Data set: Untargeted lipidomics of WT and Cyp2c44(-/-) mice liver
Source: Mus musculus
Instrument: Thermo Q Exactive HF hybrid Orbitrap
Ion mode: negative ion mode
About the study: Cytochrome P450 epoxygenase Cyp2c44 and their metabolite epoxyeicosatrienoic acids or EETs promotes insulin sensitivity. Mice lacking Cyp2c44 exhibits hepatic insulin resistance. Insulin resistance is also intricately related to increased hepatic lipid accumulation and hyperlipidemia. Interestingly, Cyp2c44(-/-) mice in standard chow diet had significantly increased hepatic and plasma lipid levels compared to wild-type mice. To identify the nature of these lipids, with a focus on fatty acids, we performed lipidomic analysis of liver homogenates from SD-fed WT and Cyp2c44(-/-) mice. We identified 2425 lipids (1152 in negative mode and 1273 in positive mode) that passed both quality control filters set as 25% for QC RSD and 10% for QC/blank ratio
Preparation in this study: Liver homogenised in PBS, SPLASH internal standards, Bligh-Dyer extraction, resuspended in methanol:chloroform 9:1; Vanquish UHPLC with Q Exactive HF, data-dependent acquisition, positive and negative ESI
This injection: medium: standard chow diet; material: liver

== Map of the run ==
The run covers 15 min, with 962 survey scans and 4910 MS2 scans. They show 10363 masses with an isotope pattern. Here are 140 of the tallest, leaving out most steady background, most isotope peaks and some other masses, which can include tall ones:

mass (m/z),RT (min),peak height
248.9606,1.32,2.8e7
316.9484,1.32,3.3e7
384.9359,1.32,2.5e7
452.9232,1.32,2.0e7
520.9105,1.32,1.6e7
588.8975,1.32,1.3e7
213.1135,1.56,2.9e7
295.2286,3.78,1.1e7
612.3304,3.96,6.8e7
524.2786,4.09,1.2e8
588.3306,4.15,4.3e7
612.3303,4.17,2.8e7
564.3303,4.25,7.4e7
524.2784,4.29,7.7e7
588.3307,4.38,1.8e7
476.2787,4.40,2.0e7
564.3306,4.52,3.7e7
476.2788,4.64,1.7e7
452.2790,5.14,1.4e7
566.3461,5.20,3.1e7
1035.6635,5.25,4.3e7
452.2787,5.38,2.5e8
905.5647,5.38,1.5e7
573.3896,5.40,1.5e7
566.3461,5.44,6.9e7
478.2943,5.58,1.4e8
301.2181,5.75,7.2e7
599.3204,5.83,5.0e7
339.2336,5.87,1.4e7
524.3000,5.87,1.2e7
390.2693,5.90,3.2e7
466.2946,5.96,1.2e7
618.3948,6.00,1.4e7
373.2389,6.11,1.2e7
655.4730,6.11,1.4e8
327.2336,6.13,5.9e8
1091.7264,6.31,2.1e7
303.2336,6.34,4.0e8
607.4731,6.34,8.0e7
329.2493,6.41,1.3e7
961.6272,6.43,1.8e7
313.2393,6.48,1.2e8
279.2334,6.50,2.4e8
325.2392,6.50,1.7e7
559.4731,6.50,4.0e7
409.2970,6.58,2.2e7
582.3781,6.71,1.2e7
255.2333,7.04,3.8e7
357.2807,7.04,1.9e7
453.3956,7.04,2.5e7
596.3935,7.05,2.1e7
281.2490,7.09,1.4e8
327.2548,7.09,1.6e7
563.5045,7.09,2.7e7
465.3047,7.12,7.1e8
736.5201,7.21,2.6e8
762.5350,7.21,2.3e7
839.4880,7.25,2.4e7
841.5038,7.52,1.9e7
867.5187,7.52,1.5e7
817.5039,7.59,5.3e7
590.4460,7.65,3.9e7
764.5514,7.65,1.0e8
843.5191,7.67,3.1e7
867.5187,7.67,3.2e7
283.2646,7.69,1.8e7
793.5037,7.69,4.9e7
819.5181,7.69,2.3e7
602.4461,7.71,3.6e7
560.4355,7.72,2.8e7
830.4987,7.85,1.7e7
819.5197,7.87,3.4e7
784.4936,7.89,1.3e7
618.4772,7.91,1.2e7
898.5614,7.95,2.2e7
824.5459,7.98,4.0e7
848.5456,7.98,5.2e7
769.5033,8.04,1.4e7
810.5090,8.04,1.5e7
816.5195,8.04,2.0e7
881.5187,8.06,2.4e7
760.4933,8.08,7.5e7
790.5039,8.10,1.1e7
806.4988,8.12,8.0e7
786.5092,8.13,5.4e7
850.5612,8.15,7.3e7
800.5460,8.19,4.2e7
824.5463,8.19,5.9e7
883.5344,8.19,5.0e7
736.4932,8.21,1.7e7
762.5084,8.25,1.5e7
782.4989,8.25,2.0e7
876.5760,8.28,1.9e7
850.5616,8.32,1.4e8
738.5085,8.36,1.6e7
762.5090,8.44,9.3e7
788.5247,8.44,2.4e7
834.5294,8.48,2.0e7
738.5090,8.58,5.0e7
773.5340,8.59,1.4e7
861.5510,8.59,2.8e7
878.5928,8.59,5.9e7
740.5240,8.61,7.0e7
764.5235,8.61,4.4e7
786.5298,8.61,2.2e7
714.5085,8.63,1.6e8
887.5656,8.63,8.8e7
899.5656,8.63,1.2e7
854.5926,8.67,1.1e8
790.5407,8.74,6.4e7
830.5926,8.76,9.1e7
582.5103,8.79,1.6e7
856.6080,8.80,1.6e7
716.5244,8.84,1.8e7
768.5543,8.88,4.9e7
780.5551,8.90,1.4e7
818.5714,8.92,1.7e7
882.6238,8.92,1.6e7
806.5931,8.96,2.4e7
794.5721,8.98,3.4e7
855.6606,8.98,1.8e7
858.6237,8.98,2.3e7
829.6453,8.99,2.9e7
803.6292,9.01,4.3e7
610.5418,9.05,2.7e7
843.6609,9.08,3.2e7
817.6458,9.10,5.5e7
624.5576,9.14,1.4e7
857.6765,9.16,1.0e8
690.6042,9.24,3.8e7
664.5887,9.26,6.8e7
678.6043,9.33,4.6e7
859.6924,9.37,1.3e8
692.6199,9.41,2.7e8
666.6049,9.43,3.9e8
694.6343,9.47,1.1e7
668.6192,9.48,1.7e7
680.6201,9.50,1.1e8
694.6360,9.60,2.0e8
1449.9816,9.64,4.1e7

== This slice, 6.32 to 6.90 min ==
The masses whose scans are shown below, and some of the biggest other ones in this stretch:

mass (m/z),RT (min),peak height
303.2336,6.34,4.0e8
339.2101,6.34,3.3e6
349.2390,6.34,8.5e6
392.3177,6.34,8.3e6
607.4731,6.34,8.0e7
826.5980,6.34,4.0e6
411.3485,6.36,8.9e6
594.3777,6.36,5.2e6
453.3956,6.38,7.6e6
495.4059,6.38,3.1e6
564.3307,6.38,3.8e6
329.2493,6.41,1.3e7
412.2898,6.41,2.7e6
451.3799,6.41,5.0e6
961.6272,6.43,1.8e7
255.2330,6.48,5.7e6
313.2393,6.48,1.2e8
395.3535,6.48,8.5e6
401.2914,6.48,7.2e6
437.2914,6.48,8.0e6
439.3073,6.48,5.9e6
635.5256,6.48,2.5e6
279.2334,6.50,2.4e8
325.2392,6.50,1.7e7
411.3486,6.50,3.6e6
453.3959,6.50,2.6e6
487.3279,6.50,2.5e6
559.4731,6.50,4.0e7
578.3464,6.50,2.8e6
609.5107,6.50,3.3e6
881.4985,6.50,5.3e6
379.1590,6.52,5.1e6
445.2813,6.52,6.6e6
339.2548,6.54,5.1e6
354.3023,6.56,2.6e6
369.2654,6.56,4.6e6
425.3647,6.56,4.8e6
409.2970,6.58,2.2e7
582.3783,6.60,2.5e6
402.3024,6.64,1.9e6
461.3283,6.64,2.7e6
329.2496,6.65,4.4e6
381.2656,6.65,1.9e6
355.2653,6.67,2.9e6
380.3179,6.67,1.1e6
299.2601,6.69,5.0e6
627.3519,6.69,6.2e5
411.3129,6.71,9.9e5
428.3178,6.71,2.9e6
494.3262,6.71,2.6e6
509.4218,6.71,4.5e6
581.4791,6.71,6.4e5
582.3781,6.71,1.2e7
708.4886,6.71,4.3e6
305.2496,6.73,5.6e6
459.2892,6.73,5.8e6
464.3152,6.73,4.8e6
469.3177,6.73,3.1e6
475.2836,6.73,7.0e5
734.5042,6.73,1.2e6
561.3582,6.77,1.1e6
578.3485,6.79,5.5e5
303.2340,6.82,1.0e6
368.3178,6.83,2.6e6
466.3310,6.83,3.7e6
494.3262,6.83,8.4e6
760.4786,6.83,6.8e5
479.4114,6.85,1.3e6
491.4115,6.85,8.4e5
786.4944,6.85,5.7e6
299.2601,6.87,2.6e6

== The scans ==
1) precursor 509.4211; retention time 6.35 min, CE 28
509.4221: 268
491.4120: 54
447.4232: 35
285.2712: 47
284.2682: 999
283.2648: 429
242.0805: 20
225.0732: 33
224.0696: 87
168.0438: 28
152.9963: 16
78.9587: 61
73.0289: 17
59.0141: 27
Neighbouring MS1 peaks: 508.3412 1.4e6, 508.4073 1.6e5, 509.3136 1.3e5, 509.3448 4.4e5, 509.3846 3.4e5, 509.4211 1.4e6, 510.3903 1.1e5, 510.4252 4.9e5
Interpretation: Ion formula C31H57O5-; adduct and structure open. A better scan would help confirm this.

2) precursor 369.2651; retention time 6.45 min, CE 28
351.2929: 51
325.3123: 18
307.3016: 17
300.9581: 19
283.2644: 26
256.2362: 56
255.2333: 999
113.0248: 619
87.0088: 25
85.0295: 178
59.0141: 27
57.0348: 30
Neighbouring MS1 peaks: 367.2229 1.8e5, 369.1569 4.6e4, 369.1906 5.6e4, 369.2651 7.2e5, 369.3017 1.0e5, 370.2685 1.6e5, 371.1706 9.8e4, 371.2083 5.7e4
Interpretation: Ion formula C21H37O5-; adduct and structure open. Class: Fatty Acyls.
Assigned peaks:
  m/z 85.0295 C4H5O2-
  m/z 113.0248 C5H5O3-
  m/z 255.2333 C16H31O2-

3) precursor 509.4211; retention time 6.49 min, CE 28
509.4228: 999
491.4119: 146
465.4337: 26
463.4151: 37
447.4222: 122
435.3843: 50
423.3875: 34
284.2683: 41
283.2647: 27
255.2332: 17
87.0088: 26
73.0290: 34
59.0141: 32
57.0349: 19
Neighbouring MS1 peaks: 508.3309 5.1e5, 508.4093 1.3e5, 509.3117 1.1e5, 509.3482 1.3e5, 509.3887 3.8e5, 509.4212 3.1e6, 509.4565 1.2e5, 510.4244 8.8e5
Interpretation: Ion formula C31H57O5-; adduct and structure open.
Assigned peaks:
  m/z 57.0349 C3H5O-
  m/z 59.0141 C2H3O2-
  m/z 73.0290 C3H5O2-
  m/z 87.0088 C3H3O3-
  m/z 255.2332 C16H31O2-
  m/z 283.2647 C18H35O2-
  m/z 435.3843 C28H51O3- loss of C3H6O2
  m/z 447.4222 C30H55O2- loss of CH2O3
  m/z 463.4151 C30H55O3- loss of CH2O2
  m/z 465.4337 C30H57O3- loss of CO2
  m/z 491.4119 C31H55O4- loss of H2O
  m/z 509.4228 C31H57O5- precursor

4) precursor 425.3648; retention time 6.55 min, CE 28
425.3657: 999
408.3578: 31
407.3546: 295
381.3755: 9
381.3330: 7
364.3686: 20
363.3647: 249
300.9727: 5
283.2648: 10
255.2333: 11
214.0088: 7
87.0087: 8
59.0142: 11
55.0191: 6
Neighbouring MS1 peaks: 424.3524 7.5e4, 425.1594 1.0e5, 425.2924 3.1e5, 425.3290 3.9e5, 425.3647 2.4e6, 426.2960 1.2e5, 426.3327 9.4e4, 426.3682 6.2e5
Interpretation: C26H49O4-; most likely C26H50O4 as [M-H]-. No structure assigned. Class: Fatty Acyls.
Assigned peaks:
  m/z 363.3647 C25H47O- loss of CH2O3
  m/z 407.3546 C26H47O3- loss of H2O
  m/z 425.3657 C26H49O4- precursor
Chance of each structure for C26H50O4 [M-H]-:
  Hexacosanedioate, O=C(O)CCCCCCCCCCCCCCCCCCCCCCCCC(=O)O: 0.16
  something else: 0.84

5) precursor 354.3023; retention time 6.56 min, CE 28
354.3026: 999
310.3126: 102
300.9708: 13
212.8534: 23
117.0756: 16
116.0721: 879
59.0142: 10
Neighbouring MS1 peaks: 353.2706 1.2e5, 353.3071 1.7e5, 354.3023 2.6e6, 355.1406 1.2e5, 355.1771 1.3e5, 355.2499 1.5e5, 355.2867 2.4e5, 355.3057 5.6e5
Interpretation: Tentatively N-Palmitoyl valine, CCCCCCCCCCCCCCCC(=O)NC(C(=O)O)C(C)C or a related isomer (C21H41NO3, [M-H]-). Class: Carboxylic acids and derivatives.
Assigned peaks:
  m/z 116.0721 C5H10NO2-
  m/z 310.3126 C20H40NO- loss of CO2
  m/z 354.3026 C21H40NO3- precursor

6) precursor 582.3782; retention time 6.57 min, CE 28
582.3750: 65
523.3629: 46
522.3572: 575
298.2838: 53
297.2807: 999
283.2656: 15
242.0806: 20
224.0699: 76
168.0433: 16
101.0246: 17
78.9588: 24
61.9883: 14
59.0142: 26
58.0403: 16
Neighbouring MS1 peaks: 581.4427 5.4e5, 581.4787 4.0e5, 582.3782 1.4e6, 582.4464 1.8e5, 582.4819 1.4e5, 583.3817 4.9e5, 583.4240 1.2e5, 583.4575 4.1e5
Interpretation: lysophosphatidylcholine; LPC 19:0; C27H56NO7P; [M+HCOO]-.
Assigned peaks:
  m/z 224.0699 C7H15NO5P-
  m/z 297.2807 C19H37O2-
  m/z 522.3572 C26H53NO7P- loss of C2H4O2
  m/z 582.3750 C28H57NO9P- precursor

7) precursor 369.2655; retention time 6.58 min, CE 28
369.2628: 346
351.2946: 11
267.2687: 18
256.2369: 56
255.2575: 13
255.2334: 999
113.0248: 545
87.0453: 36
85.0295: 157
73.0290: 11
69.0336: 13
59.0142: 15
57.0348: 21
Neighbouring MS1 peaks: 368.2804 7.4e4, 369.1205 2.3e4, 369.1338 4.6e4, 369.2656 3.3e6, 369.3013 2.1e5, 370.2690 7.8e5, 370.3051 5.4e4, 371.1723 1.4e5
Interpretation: Ion formula C21H37O5-; adduct and structure open. Class: Fatty Acyls.
Assigned peaks:
  m/z 85.0295 C4H5O2-
  m/z 113.0248 C5H5O3-
  m/z 255.2334 C16H31O2-
  m/z 369.2628 C21H37O5- precursor

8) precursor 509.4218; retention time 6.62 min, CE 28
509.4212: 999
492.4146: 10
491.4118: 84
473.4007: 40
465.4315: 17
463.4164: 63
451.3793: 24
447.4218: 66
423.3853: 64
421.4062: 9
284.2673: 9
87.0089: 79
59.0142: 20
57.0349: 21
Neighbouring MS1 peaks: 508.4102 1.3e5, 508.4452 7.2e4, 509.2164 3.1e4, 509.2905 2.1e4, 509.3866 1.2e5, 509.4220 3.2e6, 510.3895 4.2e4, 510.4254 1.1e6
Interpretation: Ion formula C31H57O5-; adduct and structure open.
Assigned peaks:
  m/z 57.0349 C3H5O-
  m/z 59.0142 C2H3O2-
  m/z 87.0089 C3H3O3-
  m/z 421.4062 C28H53O2- loss of C3H4O3
  m/z 423.3853 C27H51O3- loss of C4H6O2
  m/z 447.4218 C30H55O2- loss of CH2O3
  m/z 451.3793 C28H51O4- loss of C3H6O
  m/z 463.4164 C30H55O3- loss of CH2O2
  m/z 465.4315 C30H57O3- loss of CO2
  m/z 473.4007 C31H53O3- loss of 2 H2O
  m/z 491.4118 C31H55O4- loss of H2O
  m/z 509.4212 C31H57O5- precursor

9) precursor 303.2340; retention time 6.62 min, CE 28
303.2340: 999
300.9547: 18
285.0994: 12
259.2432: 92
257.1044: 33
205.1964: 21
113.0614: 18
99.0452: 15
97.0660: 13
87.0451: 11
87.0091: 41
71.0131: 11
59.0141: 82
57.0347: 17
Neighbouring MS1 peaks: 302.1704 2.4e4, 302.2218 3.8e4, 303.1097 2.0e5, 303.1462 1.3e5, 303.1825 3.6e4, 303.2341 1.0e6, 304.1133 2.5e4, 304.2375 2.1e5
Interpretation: Ion formula C20H31O2-; adduct and structure open. Possibly formed in the source.
Assigned peaks:
  m/z 57.0347 C3H5O-
  m/z 59.0141 C2H3O2-
  m/z 71.0131 C3H3O2-
  m/z 87.0451 C4H7O2-
  m/z 97.0660 C6H9O-
  m/z 99.0452 C5H7O2-
  m/z 113.0614 C6H9O2-
  m/z 205.1964 C15H25- loss of C5H6O2
  m/z 259.2432 C19H31- loss of CO2
  m/z 303.2340 C20H31O2- precursor

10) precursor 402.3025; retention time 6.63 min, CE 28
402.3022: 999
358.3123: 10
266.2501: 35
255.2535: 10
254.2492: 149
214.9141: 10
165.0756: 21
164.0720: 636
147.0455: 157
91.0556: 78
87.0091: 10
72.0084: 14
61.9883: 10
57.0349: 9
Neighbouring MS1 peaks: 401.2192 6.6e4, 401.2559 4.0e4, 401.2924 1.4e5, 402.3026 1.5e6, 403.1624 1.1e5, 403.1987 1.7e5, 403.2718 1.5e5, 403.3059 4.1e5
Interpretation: Ion formula C25H40NO3-; adduct and structure open. Class: Carboxylic acids and derivatives.
Assigned peaks:
  m/z 91.0556 C7H7-
  m/z 147.0455 C9H7O2-
  m/z 164.0720 C9H10NO2-
  m/z 254.2492 C16H32NO-
  m/z 266.2501 C17H32NO-
  m/z 402.3022 C25H40NO3- precursor

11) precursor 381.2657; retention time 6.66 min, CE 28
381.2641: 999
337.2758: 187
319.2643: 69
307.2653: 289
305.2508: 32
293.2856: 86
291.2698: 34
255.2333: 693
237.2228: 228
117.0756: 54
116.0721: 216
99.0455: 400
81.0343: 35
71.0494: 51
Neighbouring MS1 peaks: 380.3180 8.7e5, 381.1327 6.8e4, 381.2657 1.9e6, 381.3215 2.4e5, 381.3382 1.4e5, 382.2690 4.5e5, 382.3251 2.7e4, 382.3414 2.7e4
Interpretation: C22H37O5-; most likely C22H38O5 as [M-H]-. No structure assigned.
Assigned peaks:
  m/z 71.0494 C4H7O-
  m/z 81.0343 C5H5O-
  m/z 99.0455 C5H7O2-
  m/z 237.2228 C16H29O-
  m/z 255.2333 C16H31O2-
  m/z 291.2698 C20H35O- loss of C2H2O4
  m/z 293.2856 C20H37O- loss of C2O4
  m/z 307.2653 C20H35O2- loss of C2H2O3
  m/z 319.2643 C21H35O2- loss of CH2O3
  m/z 337.2758 C21H37O3- loss of CO2
  m/z 381.2641 C22H37O5- precursor

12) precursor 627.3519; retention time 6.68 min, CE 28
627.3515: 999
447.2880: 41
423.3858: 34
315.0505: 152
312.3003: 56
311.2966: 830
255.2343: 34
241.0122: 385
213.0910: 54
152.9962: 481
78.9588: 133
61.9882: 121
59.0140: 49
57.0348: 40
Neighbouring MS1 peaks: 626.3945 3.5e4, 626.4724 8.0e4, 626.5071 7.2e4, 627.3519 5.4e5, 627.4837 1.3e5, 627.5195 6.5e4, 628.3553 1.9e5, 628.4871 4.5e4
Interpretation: LPI 20:0, C29H57O12P, [M-H]-; lysophosphatidylinositol by its class-specific fragments.
Assigned peaks:
  m/z 57.0348 C3H5O-
  m/z 59.0140 C2H3O2-
  m/z 78.9588 O3P-
  m/z 152.9962 C3H6O5P-
  m/z 213.0910 C7H18O5P-
  m/z 241.0122 C6H10O8P-
  m/z 255.2343 C16H31O2-
  m/z 311.2966 C20H39O2-
  m/z 423.3858 C27H51O3-
  m/z 447.2880 C23H44O6P-
  m/z 627.3515 C29H56O12P- precursor

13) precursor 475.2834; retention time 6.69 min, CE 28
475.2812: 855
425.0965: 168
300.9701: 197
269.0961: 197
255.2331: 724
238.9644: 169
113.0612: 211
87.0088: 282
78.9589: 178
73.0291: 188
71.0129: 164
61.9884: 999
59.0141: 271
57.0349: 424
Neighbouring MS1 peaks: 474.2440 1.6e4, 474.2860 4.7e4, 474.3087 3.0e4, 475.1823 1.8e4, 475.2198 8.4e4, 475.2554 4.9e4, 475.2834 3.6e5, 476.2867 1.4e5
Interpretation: Low-mass fragments fit 113.0612 C6H9O2-, 87.0088 C3H3O3-, 73.0291 C3H5O2-, 59.0141 C2H3O2-, 57.0349 C3H5O-. No formula scored well. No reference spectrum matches.

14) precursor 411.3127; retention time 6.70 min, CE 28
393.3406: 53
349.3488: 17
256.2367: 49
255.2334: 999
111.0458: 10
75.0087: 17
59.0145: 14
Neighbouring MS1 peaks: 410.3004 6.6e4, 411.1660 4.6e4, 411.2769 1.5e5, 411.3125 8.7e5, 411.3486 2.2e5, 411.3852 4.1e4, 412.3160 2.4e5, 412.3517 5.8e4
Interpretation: Formula only (level 4): ion C24H43O5-; adduct uncertain.
Assigned peaks:
  m/z 255.2334 C16H31O2-

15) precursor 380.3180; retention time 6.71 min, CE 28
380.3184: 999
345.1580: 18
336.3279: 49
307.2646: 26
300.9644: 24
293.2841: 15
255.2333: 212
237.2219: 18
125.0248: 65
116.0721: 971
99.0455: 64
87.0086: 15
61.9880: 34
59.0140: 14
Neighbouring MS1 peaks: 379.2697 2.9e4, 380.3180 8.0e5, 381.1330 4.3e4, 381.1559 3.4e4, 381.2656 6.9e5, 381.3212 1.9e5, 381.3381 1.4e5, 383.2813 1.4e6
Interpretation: C23H42NO3-; most likely C23H43NO3 as [M-H]-. No structure assigned. Class: Carboxylic acids and derivatives.
Assigned peaks:
  m/z 99.0455 C5H7O2-
  m/z 116.0721 C5H10NO2-
  m/z 125.0248 C6H5O3-
  m/z 255.2333 C16H31O2-
  m/z 336.3279 C22H42NO- loss of CO2
  m/z 380.3184 C23H42NO3- precursor

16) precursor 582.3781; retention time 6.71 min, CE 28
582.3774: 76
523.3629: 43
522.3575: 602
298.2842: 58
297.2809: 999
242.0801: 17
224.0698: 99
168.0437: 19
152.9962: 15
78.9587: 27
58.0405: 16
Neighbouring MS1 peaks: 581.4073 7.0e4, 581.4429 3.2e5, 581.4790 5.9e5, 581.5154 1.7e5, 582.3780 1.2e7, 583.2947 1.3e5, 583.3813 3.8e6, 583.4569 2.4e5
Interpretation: LPC 19:0, C27H56NO7P, [M+HCOO]-; lysophosphatidylcholine by its class-specific fragments.
Assigned peaks:
  m/z 224.0698 C7H15NO5P-
  m/z 297.2809 C19H37O2-
  m/z 522.3575 C26H53NO7P- loss of C2H4O2
  m/z 582.3774 C28H57NO9P- precursor

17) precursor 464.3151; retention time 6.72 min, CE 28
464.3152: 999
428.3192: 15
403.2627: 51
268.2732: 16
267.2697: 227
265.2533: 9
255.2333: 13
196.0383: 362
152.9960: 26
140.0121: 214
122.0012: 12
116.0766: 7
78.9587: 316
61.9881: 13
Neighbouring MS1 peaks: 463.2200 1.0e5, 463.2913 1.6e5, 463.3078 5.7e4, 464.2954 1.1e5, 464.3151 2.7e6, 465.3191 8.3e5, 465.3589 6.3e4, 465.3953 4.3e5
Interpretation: Ion formula C23H47NO6P-; adduct and structure open. Class: Glycerophospholipids.
Assigned peaks:
  m/z 78.9587 O3P-
  m/z 140.0121 C2H7NO4P-
  m/z 152.9960 C3H6O5P-
  m/z 196.0383 C5H11NO5P-
  m/z 267.2697 C18H35O-
  m/z 403.2627 C21H40O5P- loss of C2H7NO
  m/z 464.3152 C23H47NO6P- precursor

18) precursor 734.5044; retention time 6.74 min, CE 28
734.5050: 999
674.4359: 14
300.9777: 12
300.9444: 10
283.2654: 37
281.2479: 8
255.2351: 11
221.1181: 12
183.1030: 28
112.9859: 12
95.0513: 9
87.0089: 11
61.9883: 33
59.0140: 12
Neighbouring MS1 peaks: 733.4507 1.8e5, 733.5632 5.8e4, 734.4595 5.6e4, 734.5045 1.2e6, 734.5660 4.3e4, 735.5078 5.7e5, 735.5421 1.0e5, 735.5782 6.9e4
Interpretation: Low-mass fragments fit 87.0089 C3H3O3-, 59.0140 C2H3O2-. No formula scored well. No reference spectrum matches.

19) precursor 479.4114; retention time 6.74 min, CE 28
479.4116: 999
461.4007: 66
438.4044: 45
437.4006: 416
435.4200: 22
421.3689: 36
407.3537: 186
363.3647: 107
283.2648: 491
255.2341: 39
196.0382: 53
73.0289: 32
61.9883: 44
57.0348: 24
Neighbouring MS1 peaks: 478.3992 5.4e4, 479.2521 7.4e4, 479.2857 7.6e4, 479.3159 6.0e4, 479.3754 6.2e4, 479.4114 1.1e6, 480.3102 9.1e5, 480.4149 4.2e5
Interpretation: Ion formula C30H55O4-; adduct and structure open.
Assigned peaks:
  m/z 57.0348 C3H5O-
  m/z 73.0289 C3H5O2-
  m/z 255.2341 C16H31O2-
  m/z 283.2648 C18H35O2-
  m/z 363.3647 C25H47O-
  m/z 407.3537 C26H47O3- loss of C4H8O
  m/z 421.3689 C27H49O3- loss of C3H6O
  m/z 435.4200 C29H55O2- loss of CO2
  m/z 437.4006 C28H53O3- loss of C2H2O
  m/z 461.4007 C30H53O3- loss of H2O
  m/z 479.4116 C30H55O4- precursor

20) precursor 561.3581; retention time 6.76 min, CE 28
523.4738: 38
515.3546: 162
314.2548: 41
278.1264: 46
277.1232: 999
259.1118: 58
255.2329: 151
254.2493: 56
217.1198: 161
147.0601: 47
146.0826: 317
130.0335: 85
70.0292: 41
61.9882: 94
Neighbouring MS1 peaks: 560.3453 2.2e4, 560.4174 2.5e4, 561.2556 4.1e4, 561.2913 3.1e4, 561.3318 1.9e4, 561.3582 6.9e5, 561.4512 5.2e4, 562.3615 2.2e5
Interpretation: Ion formula C28H53N2O7S-; adduct and structure open.
Assigned peaks:
  m/z 70.0292 C3H4NO-
  m/z 130.0335 C5H8NOS-
  m/z 146.0826 C6H12NO3-
  m/z 147.0601 C5H11N2OS-
  m/z 217.1198 C9H17N2O4-
  m/z 254.2493 C16H32NO-
  m/z 255.2329 C16H31O2-
  m/z 259.1118 C11H19N2O3S-
  m/z 515.3546 C27H51N2O5S- loss of CH2O2

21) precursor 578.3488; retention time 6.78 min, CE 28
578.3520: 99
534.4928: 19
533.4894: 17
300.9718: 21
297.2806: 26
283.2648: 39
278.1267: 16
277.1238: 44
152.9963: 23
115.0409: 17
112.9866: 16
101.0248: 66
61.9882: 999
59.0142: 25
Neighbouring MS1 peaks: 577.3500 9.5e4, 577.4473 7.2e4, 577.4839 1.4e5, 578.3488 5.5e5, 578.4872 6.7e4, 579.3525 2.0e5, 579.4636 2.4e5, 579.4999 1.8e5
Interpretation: Ion formula C28H53NO9P-; adduct and structure open. Class: Glycerophospholipids. A better scan would help confirm this.
Assigned peaks:
  m/z 101.0248 C4H5O3-
  m/z 277.1238 C19H17O2-
  m/z 578.3520 C28H53NO9P- precursor

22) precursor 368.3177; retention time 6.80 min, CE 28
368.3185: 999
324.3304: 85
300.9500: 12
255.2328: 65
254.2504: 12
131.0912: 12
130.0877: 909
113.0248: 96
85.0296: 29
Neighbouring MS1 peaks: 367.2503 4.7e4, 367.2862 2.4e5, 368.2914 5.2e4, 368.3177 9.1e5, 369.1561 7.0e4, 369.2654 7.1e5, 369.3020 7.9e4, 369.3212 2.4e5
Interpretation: C22H42NO3-; most likely C22H43NO3 as [M-H]-. No structure assigned. Class: Carboxylic acids and derivatives.
Assigned peaks:
  m/z 113.0248 C5H5O3-
  m/z 130.0877 C6H12NO2-
  m/z 255.2328 C16H31O2-
  m/z 368.3185 C22H42NO3- precursor

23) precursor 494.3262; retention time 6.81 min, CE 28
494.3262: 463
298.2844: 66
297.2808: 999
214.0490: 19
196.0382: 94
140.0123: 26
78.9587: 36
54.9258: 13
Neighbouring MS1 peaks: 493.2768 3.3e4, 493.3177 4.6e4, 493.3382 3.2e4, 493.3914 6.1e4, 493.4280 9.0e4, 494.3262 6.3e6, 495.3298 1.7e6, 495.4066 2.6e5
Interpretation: LPE 19:0, C24H50NO7P, [M-H]-; lysophosphatidylethanolamine by its class-specific fragments.
Assigned peaks:
  m/z 196.0382 C5H11NO5P-
  m/z 297.2808 C19H37O2-
  m/z 494.3262 C24H49NO7P- precursor

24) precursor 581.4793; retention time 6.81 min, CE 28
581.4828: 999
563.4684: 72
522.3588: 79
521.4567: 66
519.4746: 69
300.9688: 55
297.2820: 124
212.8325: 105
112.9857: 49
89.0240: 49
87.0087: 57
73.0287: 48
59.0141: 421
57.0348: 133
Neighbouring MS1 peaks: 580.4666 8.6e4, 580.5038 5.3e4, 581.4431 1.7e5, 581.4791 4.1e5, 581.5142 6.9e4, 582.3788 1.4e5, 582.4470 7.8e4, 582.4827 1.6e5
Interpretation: Ion formula C35H65O6-; adduct and structure open.
Assigned peaks:
  m/z 57.0348 C3H5O-
  m/z 59.0141 C2H3O2-
  m/z 73.0287 C3H5O2-
  m/z 87.0087 C3H3O3-
  m/z 89.0240 C3H5O3-
  m/z 521.4567 C33H61O4- loss of C2H4O2
  m/z 563.4684 C35H63O5- loss of H2O
  m/z 581.4828 C35H65O6- precursor

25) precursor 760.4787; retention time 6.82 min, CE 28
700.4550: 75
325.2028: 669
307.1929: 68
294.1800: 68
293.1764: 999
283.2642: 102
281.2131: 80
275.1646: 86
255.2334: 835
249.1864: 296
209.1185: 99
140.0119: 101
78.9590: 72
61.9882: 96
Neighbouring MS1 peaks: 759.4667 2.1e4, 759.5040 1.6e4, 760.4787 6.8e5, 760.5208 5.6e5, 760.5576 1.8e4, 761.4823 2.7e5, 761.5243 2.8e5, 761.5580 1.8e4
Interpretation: C39H71NO11P-; most likely C39H72NO11P as [M-H]-. No structure assigned. Class: Glycerophospholipids.
Assigned peaks:
  m/z 78.9590 O3P-
  m/z 140.0119 C2H7NO4P-
  m/z 209.1185 C12H17O3-
  m/z 249.1864 C16H25O2-
  m/z 255.2334 C16H31O2-
  m/z 275.1646 C17H23O3-
  m/z 281.2131 C17H29O3-
  m/z 283.2642 C18H35O2-
  m/z 293.1764 C17H25O4-
  m/z 307.1929 C18H27O4-
  m/z 325.2028 C18H29O5-
  m/z 700.4550 C37H67NO9P- loss of C2H4O2

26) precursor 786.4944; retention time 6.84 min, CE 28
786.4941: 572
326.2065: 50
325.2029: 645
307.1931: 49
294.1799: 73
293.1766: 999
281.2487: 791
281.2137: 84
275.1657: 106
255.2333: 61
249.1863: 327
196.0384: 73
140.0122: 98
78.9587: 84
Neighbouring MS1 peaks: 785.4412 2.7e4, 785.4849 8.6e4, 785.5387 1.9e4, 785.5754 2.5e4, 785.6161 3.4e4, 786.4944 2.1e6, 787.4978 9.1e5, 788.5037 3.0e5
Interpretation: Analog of PE 34:3;O3; mass difference +26.0157, +C2H2. So [M-H]- of C41H74NO11P. Most simply C2H2 more (two carbons and a double bond), position undetermined. The link is tentative.
Assigned peaks:
  m/z 196.0384 C5H11NO5P-
  m/z 249.1863 C16H25O2-
  m/z 255.2333 C16H31O2-
  m/z 275.1657 C17H23O3-
  m/z 281.2137 C17H29O3-
  m/z 281.2487 C18H33O2-
  m/z 293.1766 C17H25O4-
  m/z 307.1931 C18H27O4-
  m/z 325.2029 C18H29O5-
  m/z 786.4941 C41H73NO11P- precursor

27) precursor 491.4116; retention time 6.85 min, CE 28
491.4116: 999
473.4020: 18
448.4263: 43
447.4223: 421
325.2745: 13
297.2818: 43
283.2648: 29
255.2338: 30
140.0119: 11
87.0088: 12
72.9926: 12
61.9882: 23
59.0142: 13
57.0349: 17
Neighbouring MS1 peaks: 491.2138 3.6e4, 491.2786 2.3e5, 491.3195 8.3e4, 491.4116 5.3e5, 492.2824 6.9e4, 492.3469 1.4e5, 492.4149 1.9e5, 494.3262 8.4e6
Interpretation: Ion formula C31H55O4-; adduct and structure open. Class: Fatty Acyls.
Assigned peaks:
  m/z 57.0349 C3H5O-
  m/z 255.2338 C16H31O2-
  m/z 283.2648 C18H35O2-
  m/z 447.4223 C30H55O2- loss of CO2
  m/z 473.4020 C31H53O3- loss of H2O
  m/z 491.4116 C31H55O4- precursor

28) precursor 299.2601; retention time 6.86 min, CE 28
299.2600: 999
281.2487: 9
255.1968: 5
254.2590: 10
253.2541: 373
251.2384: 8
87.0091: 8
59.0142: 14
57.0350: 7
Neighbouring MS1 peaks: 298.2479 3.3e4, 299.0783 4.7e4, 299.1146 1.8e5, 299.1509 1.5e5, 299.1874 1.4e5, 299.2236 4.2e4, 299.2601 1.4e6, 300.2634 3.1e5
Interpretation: Ion formula C18H35O3-; adduct and structure open. Class: Fatty Acyls.
Assigned peaks:
  m/z 253.2541 C17H33O- loss of CH2O2
  m/z 299.2600 C18H35O3- precursor

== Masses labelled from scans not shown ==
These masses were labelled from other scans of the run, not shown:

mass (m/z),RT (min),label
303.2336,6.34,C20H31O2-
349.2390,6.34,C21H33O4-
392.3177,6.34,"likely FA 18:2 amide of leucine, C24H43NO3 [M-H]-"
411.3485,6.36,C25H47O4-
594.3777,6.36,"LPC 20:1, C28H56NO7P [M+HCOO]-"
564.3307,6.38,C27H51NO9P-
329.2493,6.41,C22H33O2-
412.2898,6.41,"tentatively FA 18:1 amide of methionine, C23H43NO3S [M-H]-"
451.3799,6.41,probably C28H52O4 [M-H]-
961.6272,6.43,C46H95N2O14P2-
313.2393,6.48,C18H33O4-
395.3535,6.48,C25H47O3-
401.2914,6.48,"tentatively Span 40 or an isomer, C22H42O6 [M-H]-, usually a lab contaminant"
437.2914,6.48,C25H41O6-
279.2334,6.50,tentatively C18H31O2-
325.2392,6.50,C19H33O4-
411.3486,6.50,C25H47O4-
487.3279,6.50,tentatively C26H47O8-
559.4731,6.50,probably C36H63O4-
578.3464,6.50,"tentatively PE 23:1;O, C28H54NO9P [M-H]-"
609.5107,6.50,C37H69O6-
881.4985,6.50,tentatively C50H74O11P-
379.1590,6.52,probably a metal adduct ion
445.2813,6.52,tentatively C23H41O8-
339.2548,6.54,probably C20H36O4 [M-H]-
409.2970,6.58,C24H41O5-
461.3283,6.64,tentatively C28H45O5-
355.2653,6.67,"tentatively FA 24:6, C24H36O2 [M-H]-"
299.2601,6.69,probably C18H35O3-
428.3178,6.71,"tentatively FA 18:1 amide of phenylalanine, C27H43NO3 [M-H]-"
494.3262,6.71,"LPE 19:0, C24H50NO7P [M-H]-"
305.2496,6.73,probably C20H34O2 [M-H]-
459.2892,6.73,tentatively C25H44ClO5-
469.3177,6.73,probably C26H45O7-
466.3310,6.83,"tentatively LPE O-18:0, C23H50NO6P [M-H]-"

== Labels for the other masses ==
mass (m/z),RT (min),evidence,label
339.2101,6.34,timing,probably [M+Cl]- of the molecule that gives 303.2336 (C20H32O2)
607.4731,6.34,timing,probably [2M-H]- of the molecule that gives 303.2336 (C20H32O2)
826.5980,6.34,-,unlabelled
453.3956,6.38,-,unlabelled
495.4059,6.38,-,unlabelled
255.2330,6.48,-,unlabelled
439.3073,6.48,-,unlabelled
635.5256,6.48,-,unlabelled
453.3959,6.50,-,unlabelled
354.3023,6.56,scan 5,"tentatively N-Palmitoyl valine or an isomer, C21H41NO3 [M-H]-"
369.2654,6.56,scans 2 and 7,C21H37O5-
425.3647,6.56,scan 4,probably C26H50O4 [M-H]-
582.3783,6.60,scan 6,"LPC 19:0, C27H56NO7P [M+HCOO]-"
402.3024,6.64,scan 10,C25H40NO3-
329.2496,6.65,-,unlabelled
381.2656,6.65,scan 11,probably C22H38O5 [M-H]-
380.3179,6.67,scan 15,probably C23H43NO3 [M-H]-
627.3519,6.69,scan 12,"LPI 20:0, C29H57O12P [M-H]-"
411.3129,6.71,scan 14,C24H43O5-
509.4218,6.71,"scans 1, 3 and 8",probably C31H57O5-
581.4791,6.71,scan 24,C35H65O6-
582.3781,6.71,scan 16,"LPC 19:0, C27H56NO7P [M+HCOO]-"
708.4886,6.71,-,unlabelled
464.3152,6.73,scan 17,C23H47NO6P-
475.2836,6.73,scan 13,unlabelled
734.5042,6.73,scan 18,unlabelled
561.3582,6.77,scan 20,C28H53N2O7S-
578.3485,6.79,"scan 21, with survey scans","probably an isotope peak of 577.3455, and not the ion that its scan alone suggests"
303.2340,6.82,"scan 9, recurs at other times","C20H31O2- (perhaps background, or a peak's tail)"
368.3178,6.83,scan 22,probably C22H43NO3 [M-H]-
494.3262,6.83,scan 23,"LPE 19:0, C24H50NO7P [M-H]-"
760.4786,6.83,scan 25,probably C39H72NO11P [M-H]-
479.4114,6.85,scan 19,C30H55O4-
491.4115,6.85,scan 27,C31H55O4-
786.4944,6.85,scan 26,probably C41H74NO11P [M-H]-
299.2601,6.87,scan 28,C18H35O3-

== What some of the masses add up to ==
- At 6.34 min, 3 masses probably come from one molecule, C20H32O2: 303.2336 [M-H]-, 339.2101 [M+Cl]- and 607.4731 [2M-H]-.